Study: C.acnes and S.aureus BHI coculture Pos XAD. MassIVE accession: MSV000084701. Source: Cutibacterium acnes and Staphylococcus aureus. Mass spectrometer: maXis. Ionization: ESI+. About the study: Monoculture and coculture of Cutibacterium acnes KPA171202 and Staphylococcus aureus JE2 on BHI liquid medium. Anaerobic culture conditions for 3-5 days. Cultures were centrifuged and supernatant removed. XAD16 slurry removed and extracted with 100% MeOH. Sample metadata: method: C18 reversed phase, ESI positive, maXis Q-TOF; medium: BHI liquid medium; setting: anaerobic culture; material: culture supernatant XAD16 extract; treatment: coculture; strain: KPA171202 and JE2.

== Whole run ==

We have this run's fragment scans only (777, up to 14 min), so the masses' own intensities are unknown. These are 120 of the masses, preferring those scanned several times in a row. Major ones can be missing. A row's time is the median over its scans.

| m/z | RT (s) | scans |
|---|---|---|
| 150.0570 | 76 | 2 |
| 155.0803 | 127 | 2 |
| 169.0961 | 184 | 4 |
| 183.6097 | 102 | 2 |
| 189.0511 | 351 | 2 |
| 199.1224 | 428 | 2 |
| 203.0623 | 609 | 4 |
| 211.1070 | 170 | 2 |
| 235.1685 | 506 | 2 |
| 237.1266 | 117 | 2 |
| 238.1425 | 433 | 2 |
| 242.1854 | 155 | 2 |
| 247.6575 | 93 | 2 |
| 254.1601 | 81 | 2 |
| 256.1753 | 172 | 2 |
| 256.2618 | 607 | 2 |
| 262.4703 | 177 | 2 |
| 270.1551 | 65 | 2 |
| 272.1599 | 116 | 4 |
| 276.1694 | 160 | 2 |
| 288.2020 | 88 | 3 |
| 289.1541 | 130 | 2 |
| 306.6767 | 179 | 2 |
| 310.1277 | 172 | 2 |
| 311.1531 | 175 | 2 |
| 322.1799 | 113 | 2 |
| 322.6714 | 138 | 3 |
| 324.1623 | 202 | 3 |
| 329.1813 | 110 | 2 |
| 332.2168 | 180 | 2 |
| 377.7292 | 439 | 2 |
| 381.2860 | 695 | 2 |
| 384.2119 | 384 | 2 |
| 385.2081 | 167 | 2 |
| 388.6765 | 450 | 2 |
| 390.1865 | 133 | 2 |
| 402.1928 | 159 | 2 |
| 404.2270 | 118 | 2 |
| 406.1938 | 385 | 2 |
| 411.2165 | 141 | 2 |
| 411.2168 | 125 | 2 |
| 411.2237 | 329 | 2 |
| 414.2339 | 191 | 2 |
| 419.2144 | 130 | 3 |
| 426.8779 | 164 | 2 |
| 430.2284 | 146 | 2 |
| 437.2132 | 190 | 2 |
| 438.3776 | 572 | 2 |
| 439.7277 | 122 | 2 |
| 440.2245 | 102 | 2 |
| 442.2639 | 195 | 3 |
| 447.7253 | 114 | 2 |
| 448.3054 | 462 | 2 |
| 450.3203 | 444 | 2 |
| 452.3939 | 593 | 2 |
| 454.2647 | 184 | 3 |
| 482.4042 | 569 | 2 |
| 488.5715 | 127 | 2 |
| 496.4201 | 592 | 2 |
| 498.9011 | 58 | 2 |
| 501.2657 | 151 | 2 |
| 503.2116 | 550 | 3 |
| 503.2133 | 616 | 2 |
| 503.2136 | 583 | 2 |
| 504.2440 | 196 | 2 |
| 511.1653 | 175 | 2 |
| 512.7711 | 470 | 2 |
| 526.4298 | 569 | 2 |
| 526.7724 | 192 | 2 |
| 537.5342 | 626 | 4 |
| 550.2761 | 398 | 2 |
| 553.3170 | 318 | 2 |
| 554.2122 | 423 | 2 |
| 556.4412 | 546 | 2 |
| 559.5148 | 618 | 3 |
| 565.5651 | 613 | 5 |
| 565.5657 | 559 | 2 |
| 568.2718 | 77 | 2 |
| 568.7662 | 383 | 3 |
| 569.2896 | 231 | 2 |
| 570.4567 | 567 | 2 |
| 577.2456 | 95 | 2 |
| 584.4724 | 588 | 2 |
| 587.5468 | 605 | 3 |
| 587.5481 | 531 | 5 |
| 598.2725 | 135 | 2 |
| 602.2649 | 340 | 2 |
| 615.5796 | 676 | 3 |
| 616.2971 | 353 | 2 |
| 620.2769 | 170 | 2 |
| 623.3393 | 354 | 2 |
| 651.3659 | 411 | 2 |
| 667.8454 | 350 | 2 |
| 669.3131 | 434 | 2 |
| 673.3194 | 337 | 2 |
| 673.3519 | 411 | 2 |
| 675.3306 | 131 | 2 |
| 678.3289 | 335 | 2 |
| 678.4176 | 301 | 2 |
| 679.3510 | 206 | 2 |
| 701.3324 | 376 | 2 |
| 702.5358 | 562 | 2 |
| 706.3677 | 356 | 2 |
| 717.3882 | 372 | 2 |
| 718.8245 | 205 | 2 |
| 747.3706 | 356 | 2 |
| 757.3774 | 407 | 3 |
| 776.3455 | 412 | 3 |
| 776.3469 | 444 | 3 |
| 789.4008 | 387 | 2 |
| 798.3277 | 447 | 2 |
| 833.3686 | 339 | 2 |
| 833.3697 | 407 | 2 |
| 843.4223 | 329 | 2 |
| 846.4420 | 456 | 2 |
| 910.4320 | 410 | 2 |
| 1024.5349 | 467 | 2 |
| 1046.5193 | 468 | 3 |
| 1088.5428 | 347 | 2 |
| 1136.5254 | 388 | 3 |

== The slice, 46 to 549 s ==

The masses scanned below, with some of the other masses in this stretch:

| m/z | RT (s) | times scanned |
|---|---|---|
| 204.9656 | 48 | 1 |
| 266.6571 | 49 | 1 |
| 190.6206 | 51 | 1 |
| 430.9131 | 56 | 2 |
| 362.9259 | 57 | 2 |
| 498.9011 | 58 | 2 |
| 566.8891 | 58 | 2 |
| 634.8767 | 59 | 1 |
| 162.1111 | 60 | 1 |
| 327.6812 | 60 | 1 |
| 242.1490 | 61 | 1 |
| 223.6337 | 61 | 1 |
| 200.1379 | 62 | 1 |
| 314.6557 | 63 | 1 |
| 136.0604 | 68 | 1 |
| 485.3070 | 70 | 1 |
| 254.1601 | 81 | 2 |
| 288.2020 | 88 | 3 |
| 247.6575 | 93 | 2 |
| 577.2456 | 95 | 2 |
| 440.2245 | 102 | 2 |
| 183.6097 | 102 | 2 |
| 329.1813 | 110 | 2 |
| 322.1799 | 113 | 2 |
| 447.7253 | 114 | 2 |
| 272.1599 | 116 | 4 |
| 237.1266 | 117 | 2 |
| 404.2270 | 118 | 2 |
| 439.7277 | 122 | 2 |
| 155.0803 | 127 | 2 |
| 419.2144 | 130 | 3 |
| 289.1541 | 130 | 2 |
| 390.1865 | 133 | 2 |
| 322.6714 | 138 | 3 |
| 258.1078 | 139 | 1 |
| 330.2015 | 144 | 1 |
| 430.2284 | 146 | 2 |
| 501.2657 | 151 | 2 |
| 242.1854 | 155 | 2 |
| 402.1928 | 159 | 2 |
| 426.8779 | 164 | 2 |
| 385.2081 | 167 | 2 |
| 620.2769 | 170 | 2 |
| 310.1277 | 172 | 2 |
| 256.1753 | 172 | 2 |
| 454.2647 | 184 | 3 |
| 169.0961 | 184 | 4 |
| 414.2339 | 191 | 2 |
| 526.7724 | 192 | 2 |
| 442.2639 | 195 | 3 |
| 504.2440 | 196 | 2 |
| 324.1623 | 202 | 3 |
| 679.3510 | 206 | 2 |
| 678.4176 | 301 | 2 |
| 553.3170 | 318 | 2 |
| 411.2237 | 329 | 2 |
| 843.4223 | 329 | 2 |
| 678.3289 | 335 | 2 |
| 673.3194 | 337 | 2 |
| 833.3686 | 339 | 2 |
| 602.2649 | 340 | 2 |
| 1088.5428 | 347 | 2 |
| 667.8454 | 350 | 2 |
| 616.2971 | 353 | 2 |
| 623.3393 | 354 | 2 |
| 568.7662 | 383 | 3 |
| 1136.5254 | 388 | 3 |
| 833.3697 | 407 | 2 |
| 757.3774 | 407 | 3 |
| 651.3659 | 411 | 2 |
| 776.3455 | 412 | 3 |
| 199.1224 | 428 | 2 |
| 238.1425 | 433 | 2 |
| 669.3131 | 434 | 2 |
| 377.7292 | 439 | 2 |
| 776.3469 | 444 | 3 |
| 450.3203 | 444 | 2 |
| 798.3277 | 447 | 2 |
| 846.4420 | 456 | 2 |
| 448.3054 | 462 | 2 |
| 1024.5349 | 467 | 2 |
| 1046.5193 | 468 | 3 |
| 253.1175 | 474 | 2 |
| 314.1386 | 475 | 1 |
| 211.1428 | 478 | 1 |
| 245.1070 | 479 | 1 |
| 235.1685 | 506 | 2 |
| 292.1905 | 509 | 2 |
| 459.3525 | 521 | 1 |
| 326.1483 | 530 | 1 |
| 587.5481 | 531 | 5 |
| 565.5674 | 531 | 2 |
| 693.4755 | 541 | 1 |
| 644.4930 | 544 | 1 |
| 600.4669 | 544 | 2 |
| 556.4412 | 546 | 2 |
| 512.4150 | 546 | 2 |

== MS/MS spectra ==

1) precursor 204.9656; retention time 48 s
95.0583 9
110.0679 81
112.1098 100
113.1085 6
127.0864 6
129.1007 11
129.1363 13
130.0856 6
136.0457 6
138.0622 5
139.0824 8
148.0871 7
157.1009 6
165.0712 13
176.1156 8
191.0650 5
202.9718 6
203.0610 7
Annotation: Not annotated.

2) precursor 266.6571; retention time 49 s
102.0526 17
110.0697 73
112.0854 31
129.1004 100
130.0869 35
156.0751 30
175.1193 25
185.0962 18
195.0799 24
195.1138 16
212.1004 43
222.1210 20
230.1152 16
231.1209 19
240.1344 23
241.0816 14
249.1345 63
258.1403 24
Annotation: No annotation.

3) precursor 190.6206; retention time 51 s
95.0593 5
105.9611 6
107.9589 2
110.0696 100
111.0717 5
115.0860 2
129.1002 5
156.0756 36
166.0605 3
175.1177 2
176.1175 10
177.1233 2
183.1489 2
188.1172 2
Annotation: No annotation.

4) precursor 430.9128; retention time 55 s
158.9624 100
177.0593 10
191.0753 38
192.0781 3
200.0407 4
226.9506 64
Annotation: Likely salt cluster ion.

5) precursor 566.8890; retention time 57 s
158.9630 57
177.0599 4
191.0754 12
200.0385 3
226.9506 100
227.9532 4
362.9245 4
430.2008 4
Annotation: Likely salt cluster ion. This scan alone may not settle the call.

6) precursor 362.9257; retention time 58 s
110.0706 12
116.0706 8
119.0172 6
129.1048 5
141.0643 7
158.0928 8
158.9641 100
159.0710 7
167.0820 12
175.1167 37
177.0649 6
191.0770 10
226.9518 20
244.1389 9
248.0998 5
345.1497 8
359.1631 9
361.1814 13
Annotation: Likely salt cluster ion. This scan alone may not settle the call.

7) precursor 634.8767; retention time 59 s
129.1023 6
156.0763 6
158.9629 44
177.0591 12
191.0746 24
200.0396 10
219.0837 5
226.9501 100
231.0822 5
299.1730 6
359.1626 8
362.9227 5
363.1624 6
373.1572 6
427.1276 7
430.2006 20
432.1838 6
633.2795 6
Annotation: Likely salt cluster ion. This scan alone may not settle the call.

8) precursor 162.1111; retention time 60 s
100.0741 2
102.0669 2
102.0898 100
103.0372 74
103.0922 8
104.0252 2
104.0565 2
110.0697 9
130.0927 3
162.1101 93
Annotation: Precursor loses C3H9N to 103.0372, C2H4O2 to 102.0898.

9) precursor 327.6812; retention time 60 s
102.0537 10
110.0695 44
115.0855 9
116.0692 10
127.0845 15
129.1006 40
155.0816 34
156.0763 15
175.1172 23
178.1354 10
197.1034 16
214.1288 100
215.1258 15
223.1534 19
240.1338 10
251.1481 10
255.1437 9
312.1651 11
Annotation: Low-mass fragments fit 116.0692 C5H10NO2+, 115.0855 C5H11N2O+, 102.0537 C4H8NO2+.

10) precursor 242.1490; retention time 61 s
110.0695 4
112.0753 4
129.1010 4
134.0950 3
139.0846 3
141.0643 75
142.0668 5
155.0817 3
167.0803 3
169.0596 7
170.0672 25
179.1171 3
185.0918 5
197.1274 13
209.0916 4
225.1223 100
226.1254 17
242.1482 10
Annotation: Tentative composition C11H20N3O3+.
Fragment ions:
- 169.0596: C7H9N2O3+ loss of C4H11N
- 170.0672: C7H10N2O3+•
- 185.0918: C8H13N2O3+ loss of C3H7N
- 197.1274: C10H17N2O2+ loss of CH3NO
- 225.1223: C11H17N2O3+ loss of NH3
- 242.1482: C11H20N3O3+ precursor
Ranked candidates for C11H19N3O3 [M+H]+:
- 0.11 NCCCCC1NC(=O)C2CC(O)CN2C1=O (in silico)
- 0.08 CC(C)CC1NC(=O)C(CCC(N)=O)NC1=O
- 0.81 not listed

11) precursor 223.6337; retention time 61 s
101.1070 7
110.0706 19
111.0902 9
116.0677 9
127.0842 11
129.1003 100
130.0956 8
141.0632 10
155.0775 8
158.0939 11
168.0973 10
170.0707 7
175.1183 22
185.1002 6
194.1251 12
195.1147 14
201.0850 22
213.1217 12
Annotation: No confident match or formula.

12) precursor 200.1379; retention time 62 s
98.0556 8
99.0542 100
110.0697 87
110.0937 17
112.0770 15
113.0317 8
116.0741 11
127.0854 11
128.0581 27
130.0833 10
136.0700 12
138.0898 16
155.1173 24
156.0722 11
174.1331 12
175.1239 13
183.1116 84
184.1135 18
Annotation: Tentative composition C9H18N3O2+. The call may need more than this one scan.
Fragment ions:
- 99.0542: C4H7N2O+
- 127.0854: C6H11N2O+ loss of C3H7NO
- 155.1173: C8H15N2O+ loss of CH3NO
- 183.1116: C9H15N2O2+ loss of NH3
Ranked candidates for C9H17N3O2 [M+H]+:
- 0.28 3-(4-aminobutyl)-6-methylpiperazine-2,5-dione, CC1NC(=O)C(CCCCN)NC1=O
- 0.72 not listed

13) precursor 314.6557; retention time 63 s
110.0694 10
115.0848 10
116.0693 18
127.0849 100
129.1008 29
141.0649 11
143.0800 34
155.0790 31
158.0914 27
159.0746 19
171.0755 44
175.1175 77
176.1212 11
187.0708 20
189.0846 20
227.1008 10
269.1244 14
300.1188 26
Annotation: Not annotated.

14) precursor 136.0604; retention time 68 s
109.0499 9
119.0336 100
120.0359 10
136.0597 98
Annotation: Tentative composition C4H10NO4+. Possibly formed in the source.
Fragment ions:
- 109.0499: C3H9O4+ loss of HCN
- 119.0336: C4H7O4+ loss of NH3
- 136.0597: C4H10NO4+ precursor

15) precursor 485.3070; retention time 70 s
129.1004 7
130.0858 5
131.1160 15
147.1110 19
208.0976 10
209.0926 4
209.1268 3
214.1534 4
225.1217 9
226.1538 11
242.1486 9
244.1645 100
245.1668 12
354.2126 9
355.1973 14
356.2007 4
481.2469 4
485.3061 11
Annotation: Ion C22H41N6O6+, likely [M+H]+ of C22H40N6O6; structure open.
Fragment ions:
- 130.0858: C6H12NO2+
- 208.0976: C14H12N2+•
- 209.0926: C10H13N2O3+
- 225.1217: C11H17N2O3+
- 226.1538: C11H20N3O2+
- 242.1486: C11H20N3O3+
- 244.1645: C11H22N3O3+
- 354.2126: C16H28N5O4+
- 355.1973: C16H27N4O5+
- 485.3061: C22H41N6O6+ precursor

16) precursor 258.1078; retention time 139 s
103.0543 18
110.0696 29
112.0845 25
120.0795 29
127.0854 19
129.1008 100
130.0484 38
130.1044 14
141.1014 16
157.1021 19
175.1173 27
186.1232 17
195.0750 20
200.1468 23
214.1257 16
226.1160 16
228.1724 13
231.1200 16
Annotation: Ion C10H16N3O5+, likely [M+H]+ of C10H15N3O5; structure open.

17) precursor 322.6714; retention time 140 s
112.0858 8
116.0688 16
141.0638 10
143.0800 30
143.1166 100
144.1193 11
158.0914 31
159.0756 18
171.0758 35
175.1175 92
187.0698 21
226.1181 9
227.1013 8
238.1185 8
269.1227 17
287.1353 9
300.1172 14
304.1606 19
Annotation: Low-mass fragments fit 112.0858 C5H10N3+.

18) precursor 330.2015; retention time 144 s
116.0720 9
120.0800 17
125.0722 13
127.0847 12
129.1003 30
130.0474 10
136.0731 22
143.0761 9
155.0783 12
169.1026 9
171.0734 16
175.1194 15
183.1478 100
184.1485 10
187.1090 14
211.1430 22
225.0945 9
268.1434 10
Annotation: Tentative composition C15H28N3O5+.
Fragment ions:
- 120.0800: C8H10N+
- 183.1478: C10H19N2O+
- 211.1430: C11H19N2O2+
Ranked candidates for C15H27N3O5 [M+H]+:
- 0.10 Pro-Ile-Thr, CCC(C)C(NC(=O)C1CCCN1)C(=O)NC(C(=O)O)C(C)O
- 0.90 not listed

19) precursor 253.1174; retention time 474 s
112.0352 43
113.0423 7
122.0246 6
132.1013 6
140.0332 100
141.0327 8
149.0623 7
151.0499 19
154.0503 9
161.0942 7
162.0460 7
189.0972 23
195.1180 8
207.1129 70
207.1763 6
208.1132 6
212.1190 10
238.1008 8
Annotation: Precursor loses CH2O2 to 207.1129. Low-mass fragments fit 154.0503 C7H8NO3+, 140.0332 C6H6NO3+.

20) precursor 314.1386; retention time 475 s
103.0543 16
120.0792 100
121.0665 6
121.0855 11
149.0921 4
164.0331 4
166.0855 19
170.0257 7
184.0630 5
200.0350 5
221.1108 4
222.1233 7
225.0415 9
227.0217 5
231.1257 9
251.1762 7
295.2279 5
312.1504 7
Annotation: Ion C18H20NO4+, likely [M+H]+ of C18H19NO4; structure open.

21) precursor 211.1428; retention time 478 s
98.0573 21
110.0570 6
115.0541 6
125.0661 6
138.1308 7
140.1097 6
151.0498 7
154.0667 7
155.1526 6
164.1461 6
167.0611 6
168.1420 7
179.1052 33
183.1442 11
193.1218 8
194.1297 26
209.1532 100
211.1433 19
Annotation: Tentative composition C11H19N2O2+. The call may need more than this one scan. Much of the strong signal is not assigned to this ion.

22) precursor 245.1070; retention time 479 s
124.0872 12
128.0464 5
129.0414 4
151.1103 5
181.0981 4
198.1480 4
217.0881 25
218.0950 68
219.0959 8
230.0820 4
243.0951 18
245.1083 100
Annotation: Ion C17H13N2+, likely [M+H]+ of C17H12N2; structure open. This scan alone may not settle the call.
Fragment ions:
- 217.0881: C16H11N+•
- 218.0950: C16H12N+ loss of HCN
- 245.1083: C17H13N2+ precursor

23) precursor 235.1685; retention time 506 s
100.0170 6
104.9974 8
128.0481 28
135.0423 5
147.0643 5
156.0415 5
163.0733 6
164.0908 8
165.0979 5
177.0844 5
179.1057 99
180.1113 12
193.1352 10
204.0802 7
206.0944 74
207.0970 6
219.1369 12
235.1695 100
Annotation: C15H22O2, seen as [M+H]+; assigned to 3,5-Ditert-butyl-4-hydroxybenzaldehyde, CC(C)(C)c1cc(C=O)cc(C(C)(C)C)c1O.

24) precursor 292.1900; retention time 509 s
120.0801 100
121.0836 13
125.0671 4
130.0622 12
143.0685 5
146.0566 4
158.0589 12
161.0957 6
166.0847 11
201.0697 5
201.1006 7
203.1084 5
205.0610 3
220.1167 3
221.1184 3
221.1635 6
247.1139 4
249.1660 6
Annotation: Ion C17H26NO3+, likely [M+H]+ of C17H25NO3; structure open. This scan alone may not settle the call.
Fragment ions:
- 120.0801: C8H10N+
- 158.0589: C10H8NO+
- 161.0957: C11H13O+
- 166.0847: C9H12NO2+

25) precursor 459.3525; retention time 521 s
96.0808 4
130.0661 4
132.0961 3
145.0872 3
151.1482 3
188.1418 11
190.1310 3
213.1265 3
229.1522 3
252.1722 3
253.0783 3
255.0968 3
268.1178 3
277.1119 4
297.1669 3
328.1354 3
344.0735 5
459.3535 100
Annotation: Low-mass fragments fit 151.1482 C11H19+, 96.0808 C6H10N+.

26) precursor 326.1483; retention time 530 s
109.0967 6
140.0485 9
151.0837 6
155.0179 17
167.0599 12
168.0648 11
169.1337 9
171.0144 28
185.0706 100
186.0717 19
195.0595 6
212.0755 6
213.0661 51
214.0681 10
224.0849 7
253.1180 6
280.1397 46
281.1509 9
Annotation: Ion C18H20N3O3+, likely [M+H]+ of C18H19N3O3; structure open. This scan alone may not settle the call.
Fragment ions:
- 140.0485: C10H6N+
- 167.0599: C11H7N2+
- 168.0648: C8H10NO3+
- 185.0706: C11H9N2O+
- 213.0661: C12H9N2O2+
Ranked candidates for C18H19N3O3 [M+H]+:
- 0.10 CCC(C)C(NC(=O)c1cc2c(cn1)[nH]c1ccccc12)C(=O)O
- 0.09 CCC(C)C(NC(=O)c1nccc2c1[nH]c1ccccc12)C(=O)O (in silico)
- 0.04 CC(C)CC(NC(=O)c1cc2c(cn1)[nH]c1ccccc12)C(=O)O
- 0.77 not listed

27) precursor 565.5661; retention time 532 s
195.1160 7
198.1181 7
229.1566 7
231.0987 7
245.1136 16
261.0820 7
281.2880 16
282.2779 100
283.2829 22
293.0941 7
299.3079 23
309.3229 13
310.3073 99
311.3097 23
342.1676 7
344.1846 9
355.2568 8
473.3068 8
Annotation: Tentative composition C36H73N2O2+.

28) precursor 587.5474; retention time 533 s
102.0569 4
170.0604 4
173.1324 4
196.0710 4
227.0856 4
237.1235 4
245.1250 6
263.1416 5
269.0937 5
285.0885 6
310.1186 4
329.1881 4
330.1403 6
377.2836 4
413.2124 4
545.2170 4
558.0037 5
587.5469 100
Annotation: Tentative composition C36H72N2NaO2+. Another ion of the same compound would help confirm this.

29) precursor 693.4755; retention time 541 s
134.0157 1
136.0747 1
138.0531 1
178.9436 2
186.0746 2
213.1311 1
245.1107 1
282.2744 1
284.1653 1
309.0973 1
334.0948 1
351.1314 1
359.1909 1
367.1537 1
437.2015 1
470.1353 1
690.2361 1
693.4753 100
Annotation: Tentative composition C34H70NaO12+. Another ion of the same compound would help confirm this.

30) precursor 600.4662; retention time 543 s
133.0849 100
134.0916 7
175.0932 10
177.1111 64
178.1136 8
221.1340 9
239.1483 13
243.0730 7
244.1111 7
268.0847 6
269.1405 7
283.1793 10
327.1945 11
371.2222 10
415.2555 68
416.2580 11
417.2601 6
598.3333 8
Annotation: [M+NH4]+ of C30H62O10; a weak lead is Polidocanol, CCCCCCCCCCCCOCCOCCOCCOCCOCCOCCOCCOCCOCCO or something close to it. This scan alone may not settle the call.
Fragment ions:
- 133.0849: C6H13O3+
- 177.1111: C8H17O4+
- 239.1483: C10H23O6+

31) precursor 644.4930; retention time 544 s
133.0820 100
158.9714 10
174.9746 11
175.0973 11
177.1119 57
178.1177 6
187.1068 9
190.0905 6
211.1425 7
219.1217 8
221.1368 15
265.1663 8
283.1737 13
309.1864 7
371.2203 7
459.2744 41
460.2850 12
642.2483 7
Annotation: Tentative composition C32H70NO11+. Much of the strong signal is not assigned to this ion.

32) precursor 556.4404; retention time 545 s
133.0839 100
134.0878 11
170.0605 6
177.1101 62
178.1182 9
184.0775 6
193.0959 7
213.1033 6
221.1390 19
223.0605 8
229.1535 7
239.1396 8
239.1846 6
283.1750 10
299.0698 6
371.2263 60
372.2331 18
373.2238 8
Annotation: Tentative composition C28H62NO9+. This scan alone may not settle the call. Much of the strong signal is not assigned to this ion.

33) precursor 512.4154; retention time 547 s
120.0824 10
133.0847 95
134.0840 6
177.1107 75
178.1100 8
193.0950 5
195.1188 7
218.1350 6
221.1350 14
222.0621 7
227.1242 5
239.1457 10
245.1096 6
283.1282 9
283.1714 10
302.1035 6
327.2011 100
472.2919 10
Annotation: Tentative composition C26H58NO8+. This scan alone may not settle the call.
Fragment ions:
- 133.0847: C6H13O3+
- 177.1107: C8H17O4+
- 327.2011: C14H31O8+
Ranked candidates for C26H54O8 [M+NH4]+:
- 0.28 Dodecylheptaglycol, CCCCCCCCCCCCOCCOCCOCCOCCOCCOCCOCCO
- 0.72 not listed

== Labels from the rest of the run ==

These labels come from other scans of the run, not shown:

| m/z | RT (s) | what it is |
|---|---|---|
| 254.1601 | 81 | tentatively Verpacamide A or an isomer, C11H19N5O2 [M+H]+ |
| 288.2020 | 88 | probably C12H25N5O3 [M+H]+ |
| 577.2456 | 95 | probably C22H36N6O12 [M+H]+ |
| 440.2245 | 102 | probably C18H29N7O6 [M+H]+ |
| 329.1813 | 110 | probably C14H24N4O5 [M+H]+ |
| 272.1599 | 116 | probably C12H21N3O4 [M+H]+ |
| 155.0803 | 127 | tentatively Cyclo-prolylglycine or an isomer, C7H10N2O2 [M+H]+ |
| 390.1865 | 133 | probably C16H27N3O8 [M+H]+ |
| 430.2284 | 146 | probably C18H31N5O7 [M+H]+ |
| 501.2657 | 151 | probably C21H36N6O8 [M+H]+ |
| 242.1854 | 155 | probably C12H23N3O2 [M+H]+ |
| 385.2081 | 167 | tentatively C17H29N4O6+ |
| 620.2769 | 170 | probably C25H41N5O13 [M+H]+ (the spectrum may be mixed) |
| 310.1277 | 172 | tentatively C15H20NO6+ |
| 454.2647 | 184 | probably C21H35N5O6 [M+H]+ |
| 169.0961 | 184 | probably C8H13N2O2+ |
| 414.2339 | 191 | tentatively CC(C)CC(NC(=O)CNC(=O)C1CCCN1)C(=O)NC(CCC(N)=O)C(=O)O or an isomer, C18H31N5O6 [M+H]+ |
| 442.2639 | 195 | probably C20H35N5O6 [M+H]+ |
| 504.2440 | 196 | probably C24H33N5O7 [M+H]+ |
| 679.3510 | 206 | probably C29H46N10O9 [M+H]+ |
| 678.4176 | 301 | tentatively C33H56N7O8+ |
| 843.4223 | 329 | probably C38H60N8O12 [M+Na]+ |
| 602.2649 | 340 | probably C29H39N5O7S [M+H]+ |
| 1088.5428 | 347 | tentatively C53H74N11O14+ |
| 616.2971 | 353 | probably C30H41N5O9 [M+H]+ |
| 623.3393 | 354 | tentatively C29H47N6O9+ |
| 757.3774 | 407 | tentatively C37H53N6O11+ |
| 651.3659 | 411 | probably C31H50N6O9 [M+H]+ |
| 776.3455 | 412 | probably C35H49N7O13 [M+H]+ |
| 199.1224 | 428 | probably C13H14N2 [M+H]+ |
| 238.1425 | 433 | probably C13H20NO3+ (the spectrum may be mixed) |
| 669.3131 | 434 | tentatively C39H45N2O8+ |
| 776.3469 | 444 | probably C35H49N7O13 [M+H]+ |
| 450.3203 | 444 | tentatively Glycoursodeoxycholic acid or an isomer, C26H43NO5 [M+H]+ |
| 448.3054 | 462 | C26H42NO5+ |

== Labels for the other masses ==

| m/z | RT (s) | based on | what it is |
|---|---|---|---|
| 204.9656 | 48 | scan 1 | unknown |
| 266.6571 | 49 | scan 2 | unknown |
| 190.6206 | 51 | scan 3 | unknown |
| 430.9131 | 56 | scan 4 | probably a salt cluster ion |
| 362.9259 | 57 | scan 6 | probably a salt cluster ion |
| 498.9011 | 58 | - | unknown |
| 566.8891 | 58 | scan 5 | probably a salt cluster ion |
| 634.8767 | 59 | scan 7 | probably a salt cluster ion |
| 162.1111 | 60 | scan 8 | unknown |
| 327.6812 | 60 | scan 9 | unknown |
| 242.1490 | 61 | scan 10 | tentatively C11H20N3O3+ |
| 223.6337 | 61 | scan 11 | unknown |
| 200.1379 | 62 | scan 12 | tentatively C9H18N3O2+ |
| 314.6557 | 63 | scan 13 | unknown |
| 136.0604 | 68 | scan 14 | tentatively C4H10NO4+ |
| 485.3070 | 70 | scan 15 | probably C22H40N6O6 [M+H]+ |
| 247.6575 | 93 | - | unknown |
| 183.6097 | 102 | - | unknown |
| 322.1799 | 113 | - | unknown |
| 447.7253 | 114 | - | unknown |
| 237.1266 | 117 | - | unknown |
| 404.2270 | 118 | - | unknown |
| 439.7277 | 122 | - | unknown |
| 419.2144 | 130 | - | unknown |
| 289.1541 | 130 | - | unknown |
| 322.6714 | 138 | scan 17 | unknown |
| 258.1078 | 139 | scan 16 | probably C10H15N3O5 [M+H]+ |
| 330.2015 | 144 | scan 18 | tentatively C15H28N3O5+ |
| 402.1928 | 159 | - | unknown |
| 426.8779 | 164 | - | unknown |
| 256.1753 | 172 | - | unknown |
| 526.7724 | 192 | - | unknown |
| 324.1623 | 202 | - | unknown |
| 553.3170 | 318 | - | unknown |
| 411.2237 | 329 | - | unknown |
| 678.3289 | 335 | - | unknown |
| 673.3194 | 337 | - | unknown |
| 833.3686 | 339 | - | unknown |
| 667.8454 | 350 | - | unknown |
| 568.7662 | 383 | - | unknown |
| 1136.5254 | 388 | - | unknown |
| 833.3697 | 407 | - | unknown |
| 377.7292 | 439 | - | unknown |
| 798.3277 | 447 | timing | probably [M+Na]+ of the molecule that gives 776.3469 (C35H49N7O13) |
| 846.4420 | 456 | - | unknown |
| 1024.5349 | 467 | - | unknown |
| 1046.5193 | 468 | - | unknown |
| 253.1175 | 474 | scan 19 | unknown |
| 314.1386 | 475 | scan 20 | probably C18H19NO4 [M+H]+ |
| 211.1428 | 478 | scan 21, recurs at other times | tentatively C11H19N2O2+ (the spectrum may be mixed) (perhaps background, or a peak's tail) |
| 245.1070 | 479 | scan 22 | probably C17H12N2 [M+H]+ |
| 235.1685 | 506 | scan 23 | likely 3,5-Ditert-butyl-4-hydroxybenzaldehyde, C15H22O2 [M+H]+, usually a lab contaminant |
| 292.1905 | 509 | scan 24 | probably C17H25NO3 [M+H]+ |
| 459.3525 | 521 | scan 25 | unknown |
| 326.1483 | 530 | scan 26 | probably C18H19N3O3 [M+H]+ |
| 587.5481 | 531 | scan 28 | tentatively C36H72N2NaO2+ |
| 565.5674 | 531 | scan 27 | tentatively C36H73N2O2+ |
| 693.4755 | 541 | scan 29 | tentatively C34H70NaO12+ |
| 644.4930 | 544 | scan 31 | tentatively C32H70NO11+ (the spectrum may be mixed) |
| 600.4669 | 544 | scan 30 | tentatively Polidocanol or an isomer, C30H62O10 [M+NH4]+, usually a lab contaminant |
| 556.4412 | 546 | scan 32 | tentatively C28H62NO9+ (the spectrum may be mixed) |
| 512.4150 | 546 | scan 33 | tentatively C26H58NO8+ |

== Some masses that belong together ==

- At 444 s, 2 masses probably come from one molecule, C35H49N7O13: 776.3469 [M+H]+ and 798.3277 [M+Na]+.